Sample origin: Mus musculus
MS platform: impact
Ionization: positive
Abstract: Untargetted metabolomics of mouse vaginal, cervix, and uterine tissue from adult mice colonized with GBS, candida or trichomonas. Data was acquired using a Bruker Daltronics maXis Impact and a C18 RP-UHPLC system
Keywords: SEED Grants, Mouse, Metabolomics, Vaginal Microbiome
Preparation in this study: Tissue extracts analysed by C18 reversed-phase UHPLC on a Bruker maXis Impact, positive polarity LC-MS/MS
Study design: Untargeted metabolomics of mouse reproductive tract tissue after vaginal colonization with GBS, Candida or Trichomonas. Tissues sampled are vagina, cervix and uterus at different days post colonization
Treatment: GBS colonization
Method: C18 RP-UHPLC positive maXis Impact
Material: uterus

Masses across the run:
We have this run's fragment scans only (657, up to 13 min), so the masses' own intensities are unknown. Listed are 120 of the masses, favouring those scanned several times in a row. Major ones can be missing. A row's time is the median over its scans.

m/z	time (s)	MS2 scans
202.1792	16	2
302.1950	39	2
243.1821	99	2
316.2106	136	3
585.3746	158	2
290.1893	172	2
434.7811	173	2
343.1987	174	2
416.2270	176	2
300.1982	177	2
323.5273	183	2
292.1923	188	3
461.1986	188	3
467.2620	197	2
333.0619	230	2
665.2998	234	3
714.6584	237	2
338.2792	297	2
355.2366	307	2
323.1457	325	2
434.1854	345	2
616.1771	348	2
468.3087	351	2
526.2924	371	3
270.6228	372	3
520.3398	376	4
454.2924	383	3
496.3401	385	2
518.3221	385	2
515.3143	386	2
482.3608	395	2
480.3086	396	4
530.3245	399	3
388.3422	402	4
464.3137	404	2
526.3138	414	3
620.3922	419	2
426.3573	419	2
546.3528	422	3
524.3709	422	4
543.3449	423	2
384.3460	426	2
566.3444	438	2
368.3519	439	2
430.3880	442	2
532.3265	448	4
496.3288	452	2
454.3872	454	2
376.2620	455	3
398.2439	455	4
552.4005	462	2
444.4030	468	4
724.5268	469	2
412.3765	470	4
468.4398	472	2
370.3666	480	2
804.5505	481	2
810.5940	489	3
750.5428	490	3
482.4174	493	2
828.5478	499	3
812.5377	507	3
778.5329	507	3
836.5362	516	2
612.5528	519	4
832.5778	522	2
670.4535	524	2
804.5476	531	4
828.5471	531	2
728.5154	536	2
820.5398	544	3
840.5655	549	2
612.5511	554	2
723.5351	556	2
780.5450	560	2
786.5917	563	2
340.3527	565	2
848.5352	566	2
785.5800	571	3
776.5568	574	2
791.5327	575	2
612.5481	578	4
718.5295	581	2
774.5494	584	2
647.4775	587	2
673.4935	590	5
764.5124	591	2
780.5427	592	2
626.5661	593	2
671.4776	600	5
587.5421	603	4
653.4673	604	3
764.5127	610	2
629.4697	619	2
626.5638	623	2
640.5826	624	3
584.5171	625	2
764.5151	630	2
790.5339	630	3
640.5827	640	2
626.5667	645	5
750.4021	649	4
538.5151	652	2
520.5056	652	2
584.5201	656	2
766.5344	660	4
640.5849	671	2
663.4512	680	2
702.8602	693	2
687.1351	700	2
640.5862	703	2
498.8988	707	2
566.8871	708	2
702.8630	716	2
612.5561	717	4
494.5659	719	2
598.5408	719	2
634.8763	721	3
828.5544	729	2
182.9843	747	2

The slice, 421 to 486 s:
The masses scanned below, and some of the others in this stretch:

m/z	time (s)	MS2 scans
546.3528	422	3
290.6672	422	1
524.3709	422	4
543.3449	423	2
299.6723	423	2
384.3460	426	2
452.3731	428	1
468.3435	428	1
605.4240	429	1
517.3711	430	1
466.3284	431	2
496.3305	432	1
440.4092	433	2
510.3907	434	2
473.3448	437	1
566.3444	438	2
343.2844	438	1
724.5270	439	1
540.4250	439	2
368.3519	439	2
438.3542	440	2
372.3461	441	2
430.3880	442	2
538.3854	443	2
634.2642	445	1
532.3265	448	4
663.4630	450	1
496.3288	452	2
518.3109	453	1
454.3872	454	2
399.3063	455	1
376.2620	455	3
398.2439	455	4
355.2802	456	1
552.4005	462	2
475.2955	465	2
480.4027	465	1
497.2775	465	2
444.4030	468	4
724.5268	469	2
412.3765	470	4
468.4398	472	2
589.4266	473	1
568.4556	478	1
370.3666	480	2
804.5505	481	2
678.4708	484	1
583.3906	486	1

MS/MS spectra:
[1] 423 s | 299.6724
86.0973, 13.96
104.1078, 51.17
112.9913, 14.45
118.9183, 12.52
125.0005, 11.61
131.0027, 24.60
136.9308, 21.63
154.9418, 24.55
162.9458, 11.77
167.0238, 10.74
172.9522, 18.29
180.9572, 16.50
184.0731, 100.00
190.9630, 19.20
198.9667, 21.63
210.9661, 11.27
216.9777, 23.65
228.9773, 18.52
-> Low-mass fragments fit 86.0973 C5H12N+.

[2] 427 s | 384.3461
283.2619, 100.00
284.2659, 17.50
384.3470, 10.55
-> Best ion formula, uncertain: C23H46NO3+.
Annotated peaks:
384.3470: C23H46NO3+ (precursor)
283.2619: C18H35O2+ loss of C5H11NO

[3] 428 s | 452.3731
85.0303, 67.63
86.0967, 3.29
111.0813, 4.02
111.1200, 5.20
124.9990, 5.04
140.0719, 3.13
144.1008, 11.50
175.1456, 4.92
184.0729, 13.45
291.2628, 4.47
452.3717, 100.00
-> The ion is C27H50NO4+. This scan alone may not settle the call.

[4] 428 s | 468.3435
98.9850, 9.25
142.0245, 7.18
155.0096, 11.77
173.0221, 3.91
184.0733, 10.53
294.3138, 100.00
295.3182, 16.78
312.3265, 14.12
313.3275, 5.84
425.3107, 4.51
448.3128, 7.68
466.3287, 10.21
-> Likely the lipid LPE O-18:0 (C23H50NO6P, [M+H]+).
Annotated peaks:
312.3265: C20H42NO+ loss of C3H9O5P
294.3138: C20H40N+
155.0096: C3H8O5P+
98.9850: H4O4P+

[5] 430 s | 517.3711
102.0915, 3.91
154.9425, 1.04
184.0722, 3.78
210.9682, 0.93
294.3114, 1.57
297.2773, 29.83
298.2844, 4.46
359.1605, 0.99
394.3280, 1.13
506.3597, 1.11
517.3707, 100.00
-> Best ion formula, uncertain: C26H54NaO8+. This ion alone may not settle the call.
Annotated peaks:
517.3707: C26H54NaO8+ (precursor)
297.2773: C19H37O2+

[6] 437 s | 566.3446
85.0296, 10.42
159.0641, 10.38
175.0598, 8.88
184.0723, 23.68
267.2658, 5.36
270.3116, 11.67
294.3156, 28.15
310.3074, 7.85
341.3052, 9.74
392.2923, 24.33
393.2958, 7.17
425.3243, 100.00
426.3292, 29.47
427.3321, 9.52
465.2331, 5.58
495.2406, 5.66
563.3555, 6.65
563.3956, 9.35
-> The ion is C27H53NO9P+. Class: Glycerophospholipids. This scan alone may not settle the call.
Annotated peaks:
425.3243: C25H45O5+ loss of C2H8NO4P
392.2923: C20H43NO4P+ loss of C7H10O5
341.3052: C21H41O3+
294.3156: C20H40N+
175.0598: C7H11O5+
159.0641: C7H11O4+

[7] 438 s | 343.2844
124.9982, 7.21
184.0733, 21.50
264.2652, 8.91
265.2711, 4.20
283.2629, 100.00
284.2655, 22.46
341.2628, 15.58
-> Best ion formula, uncertain: C20H39O4+.
Annotated peaks:
283.2629: C18H35O2+ loss of C2H4O2
Chance of each structure for C20H38O4 [M+H]+:
2-acetyloxyethyl hexadecanoate, CCCCCCCCCCCCCCCC(=O)OCCOC(C)=O (in silico) 18%
something else 82%

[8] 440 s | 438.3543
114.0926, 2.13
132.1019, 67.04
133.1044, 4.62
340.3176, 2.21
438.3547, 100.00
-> Ion C24H49NNaO4+, likely [M+Na]+ of C24H49NO4; structure open.
Annotated peaks:
438.3547: C24H49NNaO4+ (precursor)
132.1019: C6H14NO2+
Chance of each structure for C24H49NO4 [M+Na]+:
CCCCCCCCCCCCCCCCCC(=O)OCCN(CCO)CCO 46%
something else 54%

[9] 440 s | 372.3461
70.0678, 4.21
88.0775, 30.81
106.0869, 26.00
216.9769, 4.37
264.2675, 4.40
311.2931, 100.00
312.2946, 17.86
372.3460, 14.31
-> Ion C22H46NO3+, likely [M+H]+ of C22H45NO3; structure open. This scan alone may not settle the call.
Annotated peaks:
372.3460: C22H46NO3+ (precursor)
311.2931: C20H39O2+ loss of C2H7NO
106.0869: C4H12NO2+
Chance of each structure for C22H45NO3 [M+H]+:
N,N-bis(2-hydroxyethyl)octadecanamide, CCCCCCCCCCCCCCCCCC(=O)N(CCO)CCO 25%
2-(2-hydroxyethylamino)ethyl octadecanoate, CCCCCCCCCCCCCCCCCC(=O)OCCNCCO 22%
something else 53%

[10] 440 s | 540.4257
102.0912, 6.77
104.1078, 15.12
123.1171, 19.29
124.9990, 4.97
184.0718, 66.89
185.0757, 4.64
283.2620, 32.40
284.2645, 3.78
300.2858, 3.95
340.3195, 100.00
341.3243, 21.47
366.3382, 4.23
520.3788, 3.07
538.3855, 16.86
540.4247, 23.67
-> Low-mass fragments fit 123.1171 C9H15+, 104.1078 C5H14NO+. Possible markers: 104.1078 (choline).

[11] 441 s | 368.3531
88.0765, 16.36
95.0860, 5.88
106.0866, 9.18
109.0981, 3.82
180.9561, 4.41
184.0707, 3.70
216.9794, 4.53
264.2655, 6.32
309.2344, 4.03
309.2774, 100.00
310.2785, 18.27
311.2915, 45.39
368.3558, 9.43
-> Ion C23H46NO2+, likely [M]+ of C23H46NO2; structure open.
Annotated peaks:
368.3558: C23H46NO2+ (precursor)
309.2774: C20H37O2+ loss of C3H9N
106.0866: C4H12NO2+
95.0860: C7H11+
88.0765: C4H10NO+

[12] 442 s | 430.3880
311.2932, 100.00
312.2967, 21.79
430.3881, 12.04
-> Tentatively bis(2-hydroxyethyl)-methyl-(2-octadecanoyloxyethyl)azanium, CCCCCCCCCCCCCCCCCC(=O)OCC[N+](C)(CCO)CCO or a related isomer (C25H52NO4, [M]+).
Annotated peaks:
430.3881: C25H52NO4+ (precursor)
311.2932: C20H39O2+ loss of C5H13NO2

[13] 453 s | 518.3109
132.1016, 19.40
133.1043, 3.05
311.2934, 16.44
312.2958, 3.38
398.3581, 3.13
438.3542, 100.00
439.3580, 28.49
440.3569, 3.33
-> Ion C24H49NNaO7S+, likely [M+Na]+ of C24H49NO7S; structure open.
Annotated peaks:
438.3542: C24H49NNaO4+ loss of SO3
311.2934: C20H39O2+
132.1016: C6H14NO2+
Chance of each structure for C24H49NO7S [M+Na]+:
CCCCCCCCCCCCCCCCCC(=O)OCCN(CCO)CCOS(=O)(=O)O (in silico) 21%
something else 79%

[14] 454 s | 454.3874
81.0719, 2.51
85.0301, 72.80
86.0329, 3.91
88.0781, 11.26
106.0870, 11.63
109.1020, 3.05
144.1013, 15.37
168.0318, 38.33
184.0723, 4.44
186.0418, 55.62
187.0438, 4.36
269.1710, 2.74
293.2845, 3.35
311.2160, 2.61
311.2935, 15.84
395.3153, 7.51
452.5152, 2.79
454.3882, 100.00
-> The ion is C27H52NO4+. Much of the strong signal is not assigned to this ion.

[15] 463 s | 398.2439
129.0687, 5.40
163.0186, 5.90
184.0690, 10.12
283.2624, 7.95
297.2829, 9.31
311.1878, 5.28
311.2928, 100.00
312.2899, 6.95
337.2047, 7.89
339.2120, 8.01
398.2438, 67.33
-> Best ion formula, uncertain: C26H33NNaO+. This ion alone may not settle the call. Much of the strong signal is not assigned to this ion.

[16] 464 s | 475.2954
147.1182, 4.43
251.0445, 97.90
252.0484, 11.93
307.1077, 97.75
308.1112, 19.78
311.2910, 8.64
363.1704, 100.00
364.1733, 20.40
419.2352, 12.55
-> Ion C28H44O4P+, likely [M+H]+ of C28H43O4P; structure open. Class: Organic phosphoric acids and derivatives.
Annotated peaks:
419.2352: C24H36O4P+ loss of C4H8
363.1704: C20H28O4P+ loss of C8H16
307.1077: C16H20O4P+ loss of C12H24
251.0445: C12H12O4P+

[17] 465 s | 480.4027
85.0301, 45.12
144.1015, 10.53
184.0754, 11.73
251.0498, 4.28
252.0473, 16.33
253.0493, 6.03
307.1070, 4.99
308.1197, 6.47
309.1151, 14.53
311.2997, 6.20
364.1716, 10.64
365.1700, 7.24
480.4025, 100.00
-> Best ion formula, uncertain: C29H54NO4+. This scan alone may not settle the call.

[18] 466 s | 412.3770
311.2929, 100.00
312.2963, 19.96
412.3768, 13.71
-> Best ion formula, uncertain: C25H50NO3+.
Annotated peaks:
412.3768: C25H50NO3+ (precursor)
311.2929: C20H39O2+ loss of C5H11NO
Chance of each structure for C25H50NO3 [M]+:
2-(4-methylmorpholin-4-ium-4-yl)ethyl octadecanoate, CCCCCCCCCCCCCCCCCC(=O)OCC[N+]1(C)CCOCC1 24%
something else 76%

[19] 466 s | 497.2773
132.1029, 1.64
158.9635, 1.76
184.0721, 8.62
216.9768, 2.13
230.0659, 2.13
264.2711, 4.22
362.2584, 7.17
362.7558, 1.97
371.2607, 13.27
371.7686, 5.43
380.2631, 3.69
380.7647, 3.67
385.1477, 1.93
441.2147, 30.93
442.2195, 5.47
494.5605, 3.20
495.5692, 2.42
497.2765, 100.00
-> Comes out with scan 16, and the two masses fit one molecule, C28H43O4P, as [M+H]+ there and [M+Na]+ here. Going by this scan only: Tentatively Cc1c(C)c(S(=O)(=O)NC(N)=NCCCC(N)C(=O)OC(C)(C)C)c(C)c2c1OC(C)(C)CC2 (C24H40N4O5S, [M+H]+). This scan alone may not settle the call.
Annotated peaks:
497.2765: C24H41N4O5S+ (precursor)
441.2147: C20H33N4O5S+ loss of C4H8
380.2631: C22H38NO2S+ loss of C2H3N3O3
371.2607: C21H39O3S+ loss of C3H2N4O2
132.1029: C6H14NO2+
Chance of each structure for C24H40N4O5S [M+H]+:
Cc1c(C)c(S(=O)(=O)NC(N)=NCCCC(N)C(=O)OC(C)(C)C)c(C)c2c1OC(C)(C)CC2 52%
something else 48%

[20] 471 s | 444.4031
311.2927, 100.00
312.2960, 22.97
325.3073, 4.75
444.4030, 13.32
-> Best ion formula, uncertain: C26H54NO4+.
Annotated peaks:
444.4030: C26H54NO4+ (precursor)
325.3073: C21H41O2+ loss of C5H13NO2
311.2927: C20H39O2+ loss of C6H15NO2
Chance of each structure for C26H54NO4 [M]+:
CCCCCCCCCCCCCCCCCC(=O)OCC[N+](C)(C)CCOCCO (in silico) 11%
something else 89%

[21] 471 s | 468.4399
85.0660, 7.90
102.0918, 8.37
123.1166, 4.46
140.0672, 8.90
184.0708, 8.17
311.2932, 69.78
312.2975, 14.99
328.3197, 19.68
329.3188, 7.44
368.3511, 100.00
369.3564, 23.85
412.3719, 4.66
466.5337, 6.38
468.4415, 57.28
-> Tentatively CCCCCCCCCCCCCCCCCC(=O)OCCN1C(C)(C)CC(O)CC1(C)C or a related isomer (C29H57NO3, [M+H]+). Class: Fatty Acyls.
Annotated peaks:
468.4415: C29H58NO3+ (precursor)
368.3511: C23H46NO2+ loss of C6H12O
328.3197: C20H42NO2+ loss of C9H16O
311.2932: C20H39O2+ loss of C9H19NO
123.1166: C9H15+
102.0918: C5H12NO+
85.0660: C5H9O+

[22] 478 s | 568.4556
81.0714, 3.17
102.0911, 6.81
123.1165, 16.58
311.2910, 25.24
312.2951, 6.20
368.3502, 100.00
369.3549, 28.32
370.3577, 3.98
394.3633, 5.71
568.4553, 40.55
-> Ion C33H62NO6+, likely [M+H]+ of C33H61NO6; structure open.
Annotated peaks:
568.4553: C33H62NO6+ (precursor)
368.3502: C23H46NO2+
123.1165: C9H15+
102.0911: C5H12NO+
Chance of each structure for C33H61NO6 [M+H]+:
CCCCCCCCCCCCCCCCCC(=O)OCCN1C(C)(C)CC(OC(=O)CCC(=O)O)CC1(C)C (in silico) 21%
something else 79%

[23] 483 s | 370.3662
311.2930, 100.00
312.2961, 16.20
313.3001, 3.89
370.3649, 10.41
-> [M]+ of C23H48NO2; probably Choline stearate, CCCCCCCCCCCCCCCCCC(=O)OCC[N+](C)(C)C or a near isomer. Class: Organonitrogen compounds.
Annotated peaks:
370.3649: C23H48NO2+ (precursor)
311.2930: C20H39O2+ loss of C3H9N

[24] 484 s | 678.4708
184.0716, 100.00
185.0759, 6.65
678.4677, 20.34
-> Ion C35H69NO9P+, likely [M+H]+ of C35H68NO9P; structure open. Class: Glycerophospholipids.

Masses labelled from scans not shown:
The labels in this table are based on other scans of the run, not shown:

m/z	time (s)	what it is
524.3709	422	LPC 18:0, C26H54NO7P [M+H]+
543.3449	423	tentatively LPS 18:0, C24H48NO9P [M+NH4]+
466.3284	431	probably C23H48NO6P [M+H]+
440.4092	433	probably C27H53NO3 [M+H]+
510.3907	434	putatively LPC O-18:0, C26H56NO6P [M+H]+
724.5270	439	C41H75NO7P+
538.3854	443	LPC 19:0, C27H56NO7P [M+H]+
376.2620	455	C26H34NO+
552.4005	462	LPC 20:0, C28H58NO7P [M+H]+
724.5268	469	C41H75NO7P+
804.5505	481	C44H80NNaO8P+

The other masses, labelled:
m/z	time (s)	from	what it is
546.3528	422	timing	probably [M+Na]+ of the molecule that gives 524.3709 (LPC 18:0)
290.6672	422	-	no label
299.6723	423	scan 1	no label
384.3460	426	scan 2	tentatively C23H46NO3+
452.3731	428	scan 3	probably C27H50NO4+
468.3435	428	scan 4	likely LPE O-18:0, C23H50NO6P [M+H]+
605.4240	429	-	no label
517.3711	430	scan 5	tentatively C26H54NaO8+
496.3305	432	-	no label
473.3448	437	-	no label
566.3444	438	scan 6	probably C27H53NO9P+
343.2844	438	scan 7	tentatively C20H39O4+
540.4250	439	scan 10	no label
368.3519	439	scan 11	probably C23H46NO2 [M]+
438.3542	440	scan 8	probably C24H49NO4 [M+Na]+
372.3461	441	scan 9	probably C22H45NO3 [M+H]+
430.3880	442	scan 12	tentatively bis(2-hydroxyethyl)-methyl-(2-octadecanoyloxyethyl)azanium or an isomer, C25H52NO4 [M]+, usually a lab contaminant
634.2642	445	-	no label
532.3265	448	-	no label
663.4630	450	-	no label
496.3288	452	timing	probably [M+H]+ of the molecule that gives 518.3109 (C24H49NO7S)
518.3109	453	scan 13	probably C24H49NO7S [M+Na]+
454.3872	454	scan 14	probably C27H52NO4+ (the spectrum may be mixed)
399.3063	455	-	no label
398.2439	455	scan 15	tentatively C26H33NNaO+ (the spectrum may be mixed)
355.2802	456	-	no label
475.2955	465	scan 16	probably C28H43O4P [M+H]+
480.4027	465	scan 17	tentatively C29H54NO4+
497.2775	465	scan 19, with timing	tentatively Cc1c(C)c(S(=O)(=O)NC(N)=NCCCC(N)C(=O)OC(C)(C)C)c(C)c2c1OC(C)(C)CC2, C24H40N4O5S [M+H]+, though it may just be [M+Na]+ of the molecule that gives 475.2955 (C28H43O4P)
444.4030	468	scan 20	tentatively C26H54NO4+
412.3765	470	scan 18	tentatively C25H50NO3+
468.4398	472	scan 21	tentatively CCCCCCCCCCCCCCCCCC(=O)OCCN1C(C)(C)CC(O)CC1(C)C or an isomer, C29H57NO3 [M+H]+, usually a lab contaminant
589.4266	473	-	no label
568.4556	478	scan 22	probably C33H61NO6 [M+H]+
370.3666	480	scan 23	likely Choline stearate or an isomer, C23H48NO2 [M]+
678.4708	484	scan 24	probably C35H68NO9P [M+H]+
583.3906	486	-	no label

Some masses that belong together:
- At 422 s, 2 masses probably come from one molecule, LPC 18:0 (C26H54NO7P): 524.3709 [M+H]+ and 546.3528 [M+Na]+.
- At 453 s, 2 masses probably come from one molecule, C24H49NO7S: 518.3109 [M+Na]+ and 496.3288 [M+H]+.